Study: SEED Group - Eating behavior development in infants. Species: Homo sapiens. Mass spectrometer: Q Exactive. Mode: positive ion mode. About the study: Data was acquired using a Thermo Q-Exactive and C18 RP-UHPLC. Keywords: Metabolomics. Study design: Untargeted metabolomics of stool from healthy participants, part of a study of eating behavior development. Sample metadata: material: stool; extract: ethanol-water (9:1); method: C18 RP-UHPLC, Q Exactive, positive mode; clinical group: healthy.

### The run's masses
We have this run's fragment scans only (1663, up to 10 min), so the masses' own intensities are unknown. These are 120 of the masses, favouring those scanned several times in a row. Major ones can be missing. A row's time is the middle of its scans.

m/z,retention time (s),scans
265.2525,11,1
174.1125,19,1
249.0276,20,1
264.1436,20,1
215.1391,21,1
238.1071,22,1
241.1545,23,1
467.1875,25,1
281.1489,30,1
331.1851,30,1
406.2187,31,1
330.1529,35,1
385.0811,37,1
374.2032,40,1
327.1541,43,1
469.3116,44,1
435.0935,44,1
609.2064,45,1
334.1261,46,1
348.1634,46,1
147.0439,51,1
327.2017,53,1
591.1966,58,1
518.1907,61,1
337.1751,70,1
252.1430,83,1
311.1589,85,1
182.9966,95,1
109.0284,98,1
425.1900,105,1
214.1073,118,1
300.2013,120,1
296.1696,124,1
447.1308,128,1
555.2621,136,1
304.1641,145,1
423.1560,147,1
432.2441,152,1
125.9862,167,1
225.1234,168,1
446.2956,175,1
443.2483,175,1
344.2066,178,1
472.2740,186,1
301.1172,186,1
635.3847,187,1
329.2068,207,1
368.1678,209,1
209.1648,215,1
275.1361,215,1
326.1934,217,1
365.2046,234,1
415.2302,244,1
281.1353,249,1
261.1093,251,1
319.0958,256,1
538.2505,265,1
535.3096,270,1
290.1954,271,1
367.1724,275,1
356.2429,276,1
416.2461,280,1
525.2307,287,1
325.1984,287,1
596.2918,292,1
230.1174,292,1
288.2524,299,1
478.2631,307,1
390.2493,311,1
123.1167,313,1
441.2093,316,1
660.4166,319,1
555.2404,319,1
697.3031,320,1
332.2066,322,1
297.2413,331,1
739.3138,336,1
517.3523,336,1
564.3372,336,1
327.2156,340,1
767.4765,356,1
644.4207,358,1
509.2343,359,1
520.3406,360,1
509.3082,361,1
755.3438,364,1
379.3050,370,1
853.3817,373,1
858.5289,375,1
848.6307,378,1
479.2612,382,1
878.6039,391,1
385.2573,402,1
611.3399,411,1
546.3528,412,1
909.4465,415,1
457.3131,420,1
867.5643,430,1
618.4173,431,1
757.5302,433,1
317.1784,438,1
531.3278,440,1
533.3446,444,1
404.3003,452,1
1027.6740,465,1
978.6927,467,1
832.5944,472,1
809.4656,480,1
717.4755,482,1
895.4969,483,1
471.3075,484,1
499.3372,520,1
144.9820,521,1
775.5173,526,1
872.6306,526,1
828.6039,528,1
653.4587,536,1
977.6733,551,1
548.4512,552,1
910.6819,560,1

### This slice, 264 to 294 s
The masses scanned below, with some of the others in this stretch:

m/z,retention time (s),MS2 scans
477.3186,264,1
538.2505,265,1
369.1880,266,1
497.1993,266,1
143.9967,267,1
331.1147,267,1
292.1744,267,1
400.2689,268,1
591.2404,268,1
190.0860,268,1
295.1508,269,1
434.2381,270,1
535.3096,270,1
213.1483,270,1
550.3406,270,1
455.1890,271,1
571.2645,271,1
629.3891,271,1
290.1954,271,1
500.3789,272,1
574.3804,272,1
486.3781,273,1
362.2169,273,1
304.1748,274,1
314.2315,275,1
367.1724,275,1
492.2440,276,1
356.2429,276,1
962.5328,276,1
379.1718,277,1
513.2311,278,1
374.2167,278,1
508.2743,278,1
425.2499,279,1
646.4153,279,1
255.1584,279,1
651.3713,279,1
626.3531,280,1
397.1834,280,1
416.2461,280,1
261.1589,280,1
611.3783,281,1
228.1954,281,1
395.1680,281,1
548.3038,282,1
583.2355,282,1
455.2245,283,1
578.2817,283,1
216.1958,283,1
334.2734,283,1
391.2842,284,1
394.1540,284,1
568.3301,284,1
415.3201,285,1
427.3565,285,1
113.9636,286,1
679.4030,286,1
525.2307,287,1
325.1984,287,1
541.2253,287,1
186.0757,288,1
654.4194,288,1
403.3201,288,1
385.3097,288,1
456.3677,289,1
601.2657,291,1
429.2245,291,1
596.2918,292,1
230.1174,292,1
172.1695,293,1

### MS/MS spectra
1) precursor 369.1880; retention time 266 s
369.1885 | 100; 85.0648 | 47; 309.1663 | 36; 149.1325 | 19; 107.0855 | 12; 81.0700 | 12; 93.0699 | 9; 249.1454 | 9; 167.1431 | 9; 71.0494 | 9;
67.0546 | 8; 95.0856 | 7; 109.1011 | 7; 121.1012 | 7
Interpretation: Likely formula C17H30O7 ([M+Na]+, ion C17H30NaO7+). Confidence 0.95.
Peak formulas, by exact mass: 67.0546 C5H7+ | 71.0494 C4H7O+ | 81.0700 C6H9+ | 85.0648 C5H9O+ | 93.0699 C7H9+ | 95.0856 C7H11+ | 107.0855 C8H11+ | 109.1011 C8H13+ | 121.1012 C9H13+ | 149.1325 C11H17+ | 167.1431 C11H19O+ | 249.1454 C13H22NaO3+ | 309.1663 C15H26NaO5+ | 369.1885 precursor

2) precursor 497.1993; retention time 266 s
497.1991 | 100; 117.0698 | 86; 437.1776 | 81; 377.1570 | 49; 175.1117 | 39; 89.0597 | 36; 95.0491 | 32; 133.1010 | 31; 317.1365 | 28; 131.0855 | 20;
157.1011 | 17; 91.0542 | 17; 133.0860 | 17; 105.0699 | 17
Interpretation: Likely formula C22H34O11 ([M+Na]+, ion C22H34NaO11+). Confidence 0.80.
Peak formulas, by exact mass: 89.0597 C4H9O2+ | 91.0542 C7H7+ | 95.0491 C6H7O+ | 105.0699 C8H9+ | 117.0698 C9H9+ | 131.0855 C10H11+ | 157.1011 C12H13+ | 175.1117 C12H15O+ | 317.1365 C16H22NaO5+ | 377.1570 C18H26NaO7+ | 437.1776 C20H30NaO9+ | 497.1991 precursor

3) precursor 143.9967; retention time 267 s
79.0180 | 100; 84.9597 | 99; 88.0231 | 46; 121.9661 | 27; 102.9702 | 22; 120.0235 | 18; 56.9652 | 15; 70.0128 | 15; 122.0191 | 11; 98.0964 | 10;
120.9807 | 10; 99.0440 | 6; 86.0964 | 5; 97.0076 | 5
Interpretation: Likely inorganic or metal-containing ion. This scan alone may not settle the call. Confidence 0.78.

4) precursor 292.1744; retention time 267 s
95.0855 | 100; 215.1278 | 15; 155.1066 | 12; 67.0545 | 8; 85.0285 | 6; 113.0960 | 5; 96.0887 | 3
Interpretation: Likely formula C13H22O6 ([M+NH4]+, ion C13H26NO6+). Confidence 0.99. Class: Carboxylic acids and derivatives.
Peak formulas, by exact mass: 67.0545 C5H7+ | 85.0285 C4H5O2+ | 95.0855 C7H11+ | 113.0960 C7H13O+ | 155.1066 C9H15O2+ | 215.1278 C11H19O4+

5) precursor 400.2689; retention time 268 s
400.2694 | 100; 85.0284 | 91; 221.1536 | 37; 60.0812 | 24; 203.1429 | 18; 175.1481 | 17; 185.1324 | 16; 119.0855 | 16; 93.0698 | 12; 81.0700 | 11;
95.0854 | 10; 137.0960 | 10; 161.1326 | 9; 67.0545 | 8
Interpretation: acylcarnitine; CAR 14:2;O2; C21H37NO6; [M+H]+.
Peak formulas, by exact mass: 60.0812 C3H10N+ | 67.0545 C5H7+ | 81.0700 C6H9+ | 85.0284 C4H5O2+ | 93.0698 C7H9+ | 95.0854 C7H11+ | 119.0855 C9H11+ | 137.0960 C9H13O+ | 161.1326 C12H17+ | 175.1481 C13H19+ | 185.1324 C14H17+ | 203.1429 C14H19O+ | 221.1536 C14H21O2+ | 400.2694 precursor

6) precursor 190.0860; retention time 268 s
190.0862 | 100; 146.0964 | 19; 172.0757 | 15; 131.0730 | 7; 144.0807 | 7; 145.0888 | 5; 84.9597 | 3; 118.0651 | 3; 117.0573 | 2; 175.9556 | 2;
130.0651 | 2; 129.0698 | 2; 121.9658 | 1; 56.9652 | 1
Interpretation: Likely formula C11H11NO2 ([M+H]+, ion C11H12NO2+). Confidence 0.95. Class: Indoles and derivatives.
Peak formulas, by exact mass: 118.0651 C8H8N+ | 129.0698 C10H9+ | 130.0651 C9H8N+ | 131.0730 C9H9N+• | 144.0807 C10H10N+ | 145.0888 C10H11N+• | 146.0964 C10H12N+ | 172.0757 C11H10NO+ | 190.0862 precursor

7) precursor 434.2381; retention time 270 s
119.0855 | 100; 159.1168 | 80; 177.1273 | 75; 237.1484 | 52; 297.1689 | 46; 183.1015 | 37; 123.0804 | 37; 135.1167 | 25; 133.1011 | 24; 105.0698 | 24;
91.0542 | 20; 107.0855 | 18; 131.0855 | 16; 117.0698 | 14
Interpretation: Likely formula C20H32O9 ([M+NH4]+, ion C20H36NO9+). Confidence 1.00.
Peak formulas, by exact mass: 91.0542 C7H7+ | 105.0698 C8H9+ | 107.0855 C8H11+ | 117.0698 C9H9+ | 119.0855 C9H11+ | 123.0804 C8H11O+ | 131.0855 C10H11+ | 135.1167 C10H15+ | 159.1168 C12H15+ | 177.1273 C12H17O+ | 183.1015 C10H15O3+ | 237.1484 C14H21O3+ | 297.1689 C16H25O5+

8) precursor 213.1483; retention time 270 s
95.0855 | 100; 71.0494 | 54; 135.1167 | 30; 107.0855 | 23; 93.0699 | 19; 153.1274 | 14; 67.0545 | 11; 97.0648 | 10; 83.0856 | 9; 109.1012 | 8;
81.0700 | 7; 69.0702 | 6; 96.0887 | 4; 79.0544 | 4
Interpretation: The ion is C12H21O3+. Confidence 1.00.
Peak formulas, by exact mass: 67.0545 C5H7+ | 69.0702 C5H9+ | 71.0494 C4H7O+ | 81.0700 C6H9+ | 83.0856 C6H11+ | 93.0699 C7H9+ | 95.0855 C7H11+ | 97.0648 C6H9O+ | 107.0855 C8H11+ | 109.1012 C8H13+ | 135.1167 C10H15+ | 153.1274 C10H17O+

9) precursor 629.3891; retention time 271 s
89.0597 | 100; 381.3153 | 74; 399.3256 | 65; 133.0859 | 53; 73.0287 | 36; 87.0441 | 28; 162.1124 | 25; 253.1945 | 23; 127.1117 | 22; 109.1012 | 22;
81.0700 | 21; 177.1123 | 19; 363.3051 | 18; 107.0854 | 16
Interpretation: Likely formula C33H56O11 ([M+H]+, ion C33H57O11+). Confidence 0.97.
Peak formulas, by exact mass: 73.0287 C3H5O2+ | 81.0700 C6H9+ | 87.0441 C4H7O2+ | 89.0597 C4H9O2+ | 107.0854 C8H11+ | 109.1012 C8H13+ | 127.1117 C8H15O+ | 177.1123 C8H17O4+ | 253.1945 C19H25+ | 399.3256 C27H43O2+

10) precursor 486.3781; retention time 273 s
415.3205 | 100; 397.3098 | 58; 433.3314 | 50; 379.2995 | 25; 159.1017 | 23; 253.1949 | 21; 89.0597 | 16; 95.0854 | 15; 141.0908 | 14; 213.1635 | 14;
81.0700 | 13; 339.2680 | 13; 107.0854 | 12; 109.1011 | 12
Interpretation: The ion is C27H52NO6+. Confidence 0.99.
Peak formulas, by exact mass: 81.0700 C6H9+ | 95.0854 C7H11+ | 107.0854 C8H11+ | 109.1011 C8H13+ | 141.0908 C8H13O2+ | 159.1017 C8H15O3+ | 213.1635 C16H21+ | 253.1949 C19H25+ | 339.2680 C24H35O+ | 397.3098 C27H41O2+ | 415.3205 C27H43O3+ | 433.3314 C27H45O4+

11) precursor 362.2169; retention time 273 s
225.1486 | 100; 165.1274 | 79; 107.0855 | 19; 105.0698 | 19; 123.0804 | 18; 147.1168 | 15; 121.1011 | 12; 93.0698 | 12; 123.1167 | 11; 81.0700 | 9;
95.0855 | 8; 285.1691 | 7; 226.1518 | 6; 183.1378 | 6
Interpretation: Likely formula C17H28O7 ([M+NH4]+, ion C17H32NO7+). Confidence 0.99.
Peak formulas, by exact mass: 81.0700 C6H9+ | 93.0698 C7H9+ | 95.0855 C7H11+ | 105.0698 C8H9+ | 107.0855 C8H11+ | 121.1011 C9H13+ | 123.0804 C8H11O+ | 123.1167 C9H15+ | 147.1168 C11H15+ | 165.1274 C11H17O+ | 183.1378 C11H19O2+ | 225.1486 C13H21O3+ | 285.1691 C15H25O5+

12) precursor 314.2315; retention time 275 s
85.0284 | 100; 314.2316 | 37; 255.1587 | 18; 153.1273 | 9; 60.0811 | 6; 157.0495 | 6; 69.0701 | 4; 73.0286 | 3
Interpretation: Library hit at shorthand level: CAR 10:1 | C17H32NO4 | [M]+. The chain is known only by its carbons and double bonds.
Peak formulas, by exact mass: 60.0811 C3H10N+ | 85.0284 C4H5O2+ | 153.1273 C10H17O+ | 255.1587 C14H23O4+ | 314.2316 precursor

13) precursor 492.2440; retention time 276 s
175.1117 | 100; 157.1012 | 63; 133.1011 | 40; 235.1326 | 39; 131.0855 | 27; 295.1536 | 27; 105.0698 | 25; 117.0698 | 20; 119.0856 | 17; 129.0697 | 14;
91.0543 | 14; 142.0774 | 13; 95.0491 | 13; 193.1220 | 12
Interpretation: Likely formula C22H34O11 ([M+NH4]+, ion C22H38NO11+). Confidence 0.98.
Peak formulas, by exact mass: 91.0543 C7H7+ | 95.0491 C6H7O+ | 105.0698 C8H9+ | 117.0698 C9H9+ | 119.0856 C9H11+ | 129.0697 C10H9+ | 131.0855 C10H11+ | 142.0774 C11H10+• | 157.1012 C12H13+ | 175.1117 C12H15O+ | 193.1220 C12H17O2+ | 235.1326 C14H19O3+ | 295.1536 C16H23O5+

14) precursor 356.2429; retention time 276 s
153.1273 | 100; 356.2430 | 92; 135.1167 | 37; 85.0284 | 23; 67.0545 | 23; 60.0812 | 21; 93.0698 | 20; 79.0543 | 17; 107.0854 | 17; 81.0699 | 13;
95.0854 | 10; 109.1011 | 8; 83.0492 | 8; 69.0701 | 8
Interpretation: Likely formula C19H33NO5 ([M+H]+, ion C19H34NO5+). Confidence 0.91.
Peak formulas, by exact mass: 60.0812 C3H10N+ | 67.0545 C5H7+ | 69.0701 C5H9+ | 79.0543 C6H7+ | 81.0699 C6H9+ | 83.0492 C5H7O+ | 85.0284 C4H5O2+ | 93.0698 C7H9+ | 95.0854 C7H11+ | 107.0854 C8H11+ | 109.1011 C8H13+ | 135.1167 C10H15+ | 153.1273 C10H17O+ | 356.2430 precursor

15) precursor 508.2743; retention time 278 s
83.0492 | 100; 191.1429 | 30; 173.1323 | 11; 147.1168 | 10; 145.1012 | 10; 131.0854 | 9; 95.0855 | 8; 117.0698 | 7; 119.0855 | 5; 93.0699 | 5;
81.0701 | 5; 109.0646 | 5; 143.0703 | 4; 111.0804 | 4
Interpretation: Likely formula C23H38O11 ([M+NH4]+, ion C23H42NO11+). Confidence 0.90.
Peak formulas, by exact mass: 81.0701 C6H9+ | 83.0492 C5H7O+ | 93.0699 C7H9+ | 95.0855 C7H11+ | 109.0646 C7H9O+ | 111.0804 C7H11O+ | 117.0698 C9H9+ | 119.0855 C9H11+ | 131.0854 C10H11+ | 143.0703 C7H11O3+ | 145.1012 C11H13+ | 147.1168 C11H15+ | 173.1323 C13H17+ | 191.1429 C13H19O+

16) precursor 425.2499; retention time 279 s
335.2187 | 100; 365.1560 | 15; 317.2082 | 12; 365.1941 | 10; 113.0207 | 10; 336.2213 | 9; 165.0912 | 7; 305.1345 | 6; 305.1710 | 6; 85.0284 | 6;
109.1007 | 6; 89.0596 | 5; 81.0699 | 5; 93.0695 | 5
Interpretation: By mass alone: 109.1007 C8H13+, 85.0284 C4H5O2+. Formula candidates: C21H38NaO7+ 0.18. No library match.

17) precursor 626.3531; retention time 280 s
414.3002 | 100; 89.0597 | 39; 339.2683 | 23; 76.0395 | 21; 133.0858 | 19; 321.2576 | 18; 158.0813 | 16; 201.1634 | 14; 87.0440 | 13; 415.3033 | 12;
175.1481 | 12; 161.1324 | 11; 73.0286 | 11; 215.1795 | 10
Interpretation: Likely formula C32H51NO11 ([M+H]+, ion C32H52NO11+). Confidence 0.93. Class: Steroids and steroid derivatives.
Peak formulas, by exact mass: 73.0286 C3H5O2+ | 76.0395 C2H6NO2+ | 87.0440 C4H7O2+ | 89.0597 C4H9O2+ | 158.0813 C7H12NO3+ | 161.1324 C12H17+ | 175.1481 C13H19+ | 201.1634 C15H21+ | 215.1795 C16H23+ | 321.2576 C24H33+ | 339.2683 C24H35O+ | 414.3002 C26H40NO3+
Chance of each structure for C32H51NO11 [M+H]+: Glycochenodeoxycholic acid 3-glucuronide, CC(CCC(=O)NCC(=O)O)C1CCC2C3C(O)CC4CC(OC5OC(C(=O)O)C(O)C(O)C5O)CCC4(C)C3CCC12C (17%) | CC(CCC(=O)NCC(=O)O)C1CCC2C3CCC4CC(OC5OC(C(=O)O)C(O)C(O)C5O)CCC4(C)C3CC(O)C12C (in silico) (12%) | other (71%)

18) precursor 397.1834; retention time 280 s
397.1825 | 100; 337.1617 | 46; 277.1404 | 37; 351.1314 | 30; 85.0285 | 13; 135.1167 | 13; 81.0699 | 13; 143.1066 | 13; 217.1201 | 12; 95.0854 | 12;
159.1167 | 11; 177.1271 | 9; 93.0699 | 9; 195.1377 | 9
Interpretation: Likely formula C18H30O8 ([M+Na]+, ion C18H30NaO8+). Confidence 0.92.
Peak formulas, by exact mass: 81.0699 C6H9+ | 85.0285 C4H5O2+ | 93.0699 C7H9+ | 95.0854 C7H11+ | 135.1167 C10H15+ | 143.1066 C8H15O2+ | 159.1167 C12H15+ | 177.1271 C12H17O+ | 195.1377 C12H19O2+ | 217.1201 C12H18NaO2+ | 277.1404 C14H22NaO4+ | 337.1617 C16H26NaO6+ | 397.1825 precursor

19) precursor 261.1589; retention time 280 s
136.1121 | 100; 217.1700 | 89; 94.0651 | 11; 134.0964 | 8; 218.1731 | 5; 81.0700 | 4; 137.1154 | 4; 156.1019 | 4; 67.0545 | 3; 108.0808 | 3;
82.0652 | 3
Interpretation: Best ion formula, uncertain: C15H21N2O2+. Confidence 0.78.
Peak formulas, by exact mass: 81.0700 C6H9+ | 94.0651 C6H8N+ | 134.0964 C9H12N+ | 136.1121 C9H14N+ | 217.1700 C14H21N2+

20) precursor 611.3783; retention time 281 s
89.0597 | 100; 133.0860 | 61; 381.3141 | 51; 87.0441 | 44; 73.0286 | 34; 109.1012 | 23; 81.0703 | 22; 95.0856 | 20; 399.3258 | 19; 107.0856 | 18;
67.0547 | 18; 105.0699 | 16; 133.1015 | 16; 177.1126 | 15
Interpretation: The ion is C33H55O10+. Confidence 0.94. Class: Steroids and steroid derivatives.
Peak formulas, by exact mass: 67.0547 C5H7+ | 73.0286 C3H5O2+ | 81.0703 C6H9+ | 87.0441 C4H7O2+ | 89.0597 C4H9O2+ | 95.0856 C7H11+ | 105.0699 C8H9+ | 107.0856 C8H11+ | 109.1012 C8H13+ | 177.1126 C8H17O4+ | 381.3141 C27H41O+ | 399.3258 C27H43O2+

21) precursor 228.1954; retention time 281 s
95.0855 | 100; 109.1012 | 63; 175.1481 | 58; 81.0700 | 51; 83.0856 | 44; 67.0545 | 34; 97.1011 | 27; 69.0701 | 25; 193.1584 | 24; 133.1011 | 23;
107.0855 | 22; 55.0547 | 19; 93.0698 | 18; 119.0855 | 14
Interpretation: The ion is C13H26NO2+. Confidence 1.00. Class: Fatty Acyls.
Peak formulas, by exact mass: 55.0547 C4H7+ | 67.0545 C5H7+ | 69.0701 C5H9+ | 81.0700 C6H9+ | 83.0856 C6H11+ | 93.0698 C7H9+ | 95.0855 C7H11+ | 97.1011 C7H13+ | 107.0855 C8H11+ | 109.1012 C8H13+ | 119.0855 C9H11+ | 175.1481 C13H19+ | 193.1584 C13H21O+

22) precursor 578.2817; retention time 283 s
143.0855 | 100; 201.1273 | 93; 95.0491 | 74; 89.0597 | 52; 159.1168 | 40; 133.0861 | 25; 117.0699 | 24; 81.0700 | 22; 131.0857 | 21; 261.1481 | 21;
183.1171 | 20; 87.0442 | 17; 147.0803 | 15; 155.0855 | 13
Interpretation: Likely formula C26H40O13 ([M+NH4]+, ion C26H44NO13+). Confidence 0.99.
Peak formulas, by exact mass: 81.0700 C6H9+ | 87.0442 C4H7O2+ | 89.0597 C4H9O2+ | 95.0491 C6H7O+ | 117.0699 C9H9+ | 131.0857 C10H11+ | 143.0855 C11H11+ | 147.0803 C10H11O+ | 155.0855 C12H11+ | 159.1168 C12H15+ | 183.1171 C14H15+ | 201.1273 C14H17O+ | 261.1481 C16H21O3+

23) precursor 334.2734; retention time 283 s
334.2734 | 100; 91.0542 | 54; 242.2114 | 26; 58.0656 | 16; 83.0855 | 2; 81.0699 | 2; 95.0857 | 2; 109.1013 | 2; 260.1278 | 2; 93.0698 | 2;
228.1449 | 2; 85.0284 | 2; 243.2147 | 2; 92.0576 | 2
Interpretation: Likely formula C21H36NO2 ([M]+, ion C21H36NO2+). Confidence 0.95. Class: Benzene and substituted derivatives.
Peak formulas, by exact mass: 58.0656 C3H8N+ | 81.0699 C6H9+ | 83.0855 C6H11+ | 91.0542 C7H7+ | 95.0857 C7H11+ | 242.2114 C14H28NO2+ | 334.2734 precursor
Chance of each structure for C21H36NO2 [M]+: C[N+](C)(CCCCCCCCCCCC(=O)O)Cc1ccccc1 (in silico) (20%) | other (80%)

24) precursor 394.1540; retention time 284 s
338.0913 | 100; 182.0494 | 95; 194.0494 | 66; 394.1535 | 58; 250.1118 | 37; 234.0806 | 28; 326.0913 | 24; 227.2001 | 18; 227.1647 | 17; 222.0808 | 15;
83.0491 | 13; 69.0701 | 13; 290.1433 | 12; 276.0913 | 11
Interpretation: Precursor loses C4H8 to 338.0913, C5H8 to 326.0913. By mass alone: 83.0491 C5H7O+, 69.0701 C5H9+. No formula scored well. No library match.

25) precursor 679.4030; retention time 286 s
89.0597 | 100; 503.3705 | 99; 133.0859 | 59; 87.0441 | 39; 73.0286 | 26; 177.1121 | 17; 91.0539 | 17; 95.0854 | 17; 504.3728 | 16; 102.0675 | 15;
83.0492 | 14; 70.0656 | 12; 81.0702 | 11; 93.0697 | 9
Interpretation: Precursor loses C6H8O6 to 503.3705. By mass alone: 95.0854 C7H11+, 93.0697 C7H9+, 91.0539 C7H7+, 89.0597 C4H9O2+, 87.0441 C4H7O2+, 83.0492 C5H7O+, 81.0702 C6H9+, 73.0286 C3H5O2+, 70.0656 C4H8N+. Possible markers: 91.0539 (benzyl or tropylium), 89.0597 (polyethylene glycol unit). No formula scored well. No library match.

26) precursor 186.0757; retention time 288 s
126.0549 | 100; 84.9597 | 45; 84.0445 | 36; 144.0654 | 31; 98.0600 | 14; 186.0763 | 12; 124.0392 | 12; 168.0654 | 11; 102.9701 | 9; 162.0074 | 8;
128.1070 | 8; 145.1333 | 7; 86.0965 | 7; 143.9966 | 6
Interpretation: The ion is C8H12NO4+. Confidence 1.00.
Peak formulas, by exact mass: 84.0445 C4H6NO+ | 86.0965 C5H12N+ | 98.0600 C5H8NO+ | 124.0392 C6H6NO2+ | 126.0549 C6H8NO2+ | 144.0654 C6H10NO3+ | 168.0654 C8H10NO3+ | 186.0763 precursor
Chance of each structure: CC(=O)NC1C2OCC(O2)C(O)C1O as [M+H-H2O]+ (6%) | N-acetylglucosamine, CC(=O)NC1C(O)OC(CO)C(O)C1O as [M+H-2H2O]+ (5%) | CC(=O)NC1=CC(O)C(CO)OC1O as [M+H-H2O]+ (3%) | other (86%)

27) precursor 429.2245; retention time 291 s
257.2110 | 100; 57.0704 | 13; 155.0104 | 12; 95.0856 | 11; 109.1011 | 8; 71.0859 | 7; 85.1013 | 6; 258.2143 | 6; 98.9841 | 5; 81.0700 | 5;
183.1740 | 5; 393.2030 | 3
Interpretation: A weak lead: LPG 12:0, C18H37O9P, [M+H]+. Confidence 0.65.
Peak formulas, by exact mass: 57.0704 C4H9+ | 71.0859 C5H11+ | 81.0700 C6H9+ | 85.1013 C6H13+ | 95.0856 C7H11+ | 98.9841 H4O4P+ | 109.1011 C8H13+ | 155.0104 C3H8O5P+ | 183.1740 C12H23O+ | 257.2110 C15H29O3+

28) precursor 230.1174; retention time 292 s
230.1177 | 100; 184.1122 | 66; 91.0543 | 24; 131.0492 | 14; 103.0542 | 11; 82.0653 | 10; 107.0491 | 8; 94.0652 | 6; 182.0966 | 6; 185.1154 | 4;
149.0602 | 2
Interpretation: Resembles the [M+H]+ spectrum of 3-phenyl-2-pyrrolylpropanoic acid (O=C(O)C(Cc1ccccc1)n1cccc1, m/z 216.1019); the precursor differs by +CH2. 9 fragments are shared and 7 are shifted. Likely C14H15NO2, observed as [M+H]+. Most simply one more CH2 (methylated form or homolog), position undetermined.
Peak formulas, by exact mass: 82.0653 C5H8N+ | 91.0543 C7H7+ | 94.0652 C6H8N+ | 103.0542 C8H7+ | 107.0491 C7H7O+ | 131.0492 C9H7O+ | 149.0602 C9H9O2+ | 182.0966 C13H12N+ | 184.1122 C13H14N+ | 230.1177 precursor

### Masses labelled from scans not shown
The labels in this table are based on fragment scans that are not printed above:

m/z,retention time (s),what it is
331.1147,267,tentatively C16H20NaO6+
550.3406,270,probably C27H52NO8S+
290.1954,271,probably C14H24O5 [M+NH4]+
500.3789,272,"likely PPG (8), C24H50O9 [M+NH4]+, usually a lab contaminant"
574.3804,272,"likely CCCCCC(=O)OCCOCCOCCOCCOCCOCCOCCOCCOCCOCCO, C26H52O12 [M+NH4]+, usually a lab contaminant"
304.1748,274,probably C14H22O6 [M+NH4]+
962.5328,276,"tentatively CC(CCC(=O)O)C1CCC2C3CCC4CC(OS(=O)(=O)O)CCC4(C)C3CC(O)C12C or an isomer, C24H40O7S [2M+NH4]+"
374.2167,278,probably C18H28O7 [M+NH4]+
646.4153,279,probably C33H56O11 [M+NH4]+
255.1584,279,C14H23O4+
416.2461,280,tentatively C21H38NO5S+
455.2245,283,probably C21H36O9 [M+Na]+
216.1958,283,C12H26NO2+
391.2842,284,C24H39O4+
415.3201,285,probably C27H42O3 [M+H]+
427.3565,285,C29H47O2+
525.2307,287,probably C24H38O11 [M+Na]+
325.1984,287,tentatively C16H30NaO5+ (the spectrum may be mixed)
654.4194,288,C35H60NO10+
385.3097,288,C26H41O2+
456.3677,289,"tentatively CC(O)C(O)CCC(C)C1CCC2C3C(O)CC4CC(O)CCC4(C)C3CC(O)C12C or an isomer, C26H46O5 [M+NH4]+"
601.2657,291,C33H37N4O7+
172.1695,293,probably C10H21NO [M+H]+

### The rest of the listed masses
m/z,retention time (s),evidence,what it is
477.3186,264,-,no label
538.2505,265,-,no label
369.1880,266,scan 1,probably C17H30O7 [M+Na]+
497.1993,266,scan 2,probably C22H34O11 [M+Na]+
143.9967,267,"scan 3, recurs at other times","probably an inorganic or metal-containing ion (perhaps background, or a peak's tail)"
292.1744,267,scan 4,probably C13H22O6 [M+NH4]+
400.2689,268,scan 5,"CAR 14:2;O2, C21H37NO6 [M+H]+"
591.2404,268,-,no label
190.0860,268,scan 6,probably C11H11NO2 [M+H]+
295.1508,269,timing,probably [M+Na]+ of the molecule that gives 290.1954 (C14H24O5)
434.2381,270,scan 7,probably C20H32O9 [M+NH4]+
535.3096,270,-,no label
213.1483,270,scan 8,C12H21O3+
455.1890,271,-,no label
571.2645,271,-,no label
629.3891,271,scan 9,probably C33H56O11 [M+H]+
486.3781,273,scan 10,C27H52NO6+
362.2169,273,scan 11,probably C17H28O7 [M+NH4]+
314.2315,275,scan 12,"putatively CAR 10:1, C17H32NO4 [M]+"
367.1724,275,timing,probably [M+Na]+ of the molecule that gives 362.2169 (C17H28O7)
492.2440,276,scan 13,probably C22H34O11 [M+NH4]+
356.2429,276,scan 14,probably C19H33NO5 [M+H]+
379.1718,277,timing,probably [M+Na]+ of the molecule that gives 374.2167 (C18H28O7)
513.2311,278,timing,probably [M+Na]+ of the molecule that gives 508.2743 (C23H38O11)
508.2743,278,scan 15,probably C23H38O11 [M+NH4]+
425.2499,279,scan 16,no label
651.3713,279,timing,probably [M+Na]+ of the molecule that gives 646.4153 (C33H56O11)
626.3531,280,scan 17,probably C32H51NO11 [M+H]+
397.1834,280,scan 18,probably C18H30O8 [M+Na]+
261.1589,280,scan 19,tentatively C15H21N2O2+
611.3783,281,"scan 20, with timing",probably [M+H-H2O]+ of the molecule that gives 646.4153 (C33H56O11)
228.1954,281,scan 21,C13H26NO2+
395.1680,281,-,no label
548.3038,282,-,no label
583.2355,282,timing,probably [M+Na]+ of the molecule that gives 578.2817 (C26H40O13)
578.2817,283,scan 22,probably C26H40O13 [M+NH4]+
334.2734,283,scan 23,probably C21H36NO2 [M]+
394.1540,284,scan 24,no label
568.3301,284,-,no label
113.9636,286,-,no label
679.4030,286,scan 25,no label
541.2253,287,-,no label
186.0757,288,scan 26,C8H12NO4+
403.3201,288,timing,probably [M+H-2H2O]+ of the molecule that gives 456.3677 (C26H46O5)
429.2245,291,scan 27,"tentatively LPG 12:0, C18H37O9P [M+H]+"
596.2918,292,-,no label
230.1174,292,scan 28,probably C14H15NO2 [M+H]+

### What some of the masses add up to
- At 271 s, 2 masses probably come from one molecule, C14H24O5: 290.1954 [M+NH4]+ and 295.1508 [M+Na]+.
- At 273 s, 2 masses probably come from one molecule, C17H28O7: 362.2169 [M+NH4]+ and 367.1724 [M+Na]+.
- At 278 s, 2 masses probably come from one molecule, C18H28O7: 374.2167 [M+NH4]+ and 379.1718 [M+Na]+.
- At 278 s, 2 masses probably come from one molecule, C23H38O11: 508.2743 [M+NH4]+ and 513.2311 [M+Na]+.
- At 279 s, 3 masses probably come from one molecule, C33H56O11: 646.4153 [M+NH4]+, 651.3713 [M+Na]+ and 611.3783 [M+H-H2O]+.
- At 283 s, 2 masses probably come from one molecule, C26H40O13: 578.2817 [M+NH4]+ and 583.2355 [M+Na]+.
- At 289 s, 2 masses probably come from one molecule, tentatively CC(O)C(O)CCC(C)C1CCC2C3C(O)CC4CC(O)CCC4(C)C3CC(O)C12C or an isomer (C26H46O5): 456.3677 [M+NH4]+ and 403.3201 [M+H-2H2O]+.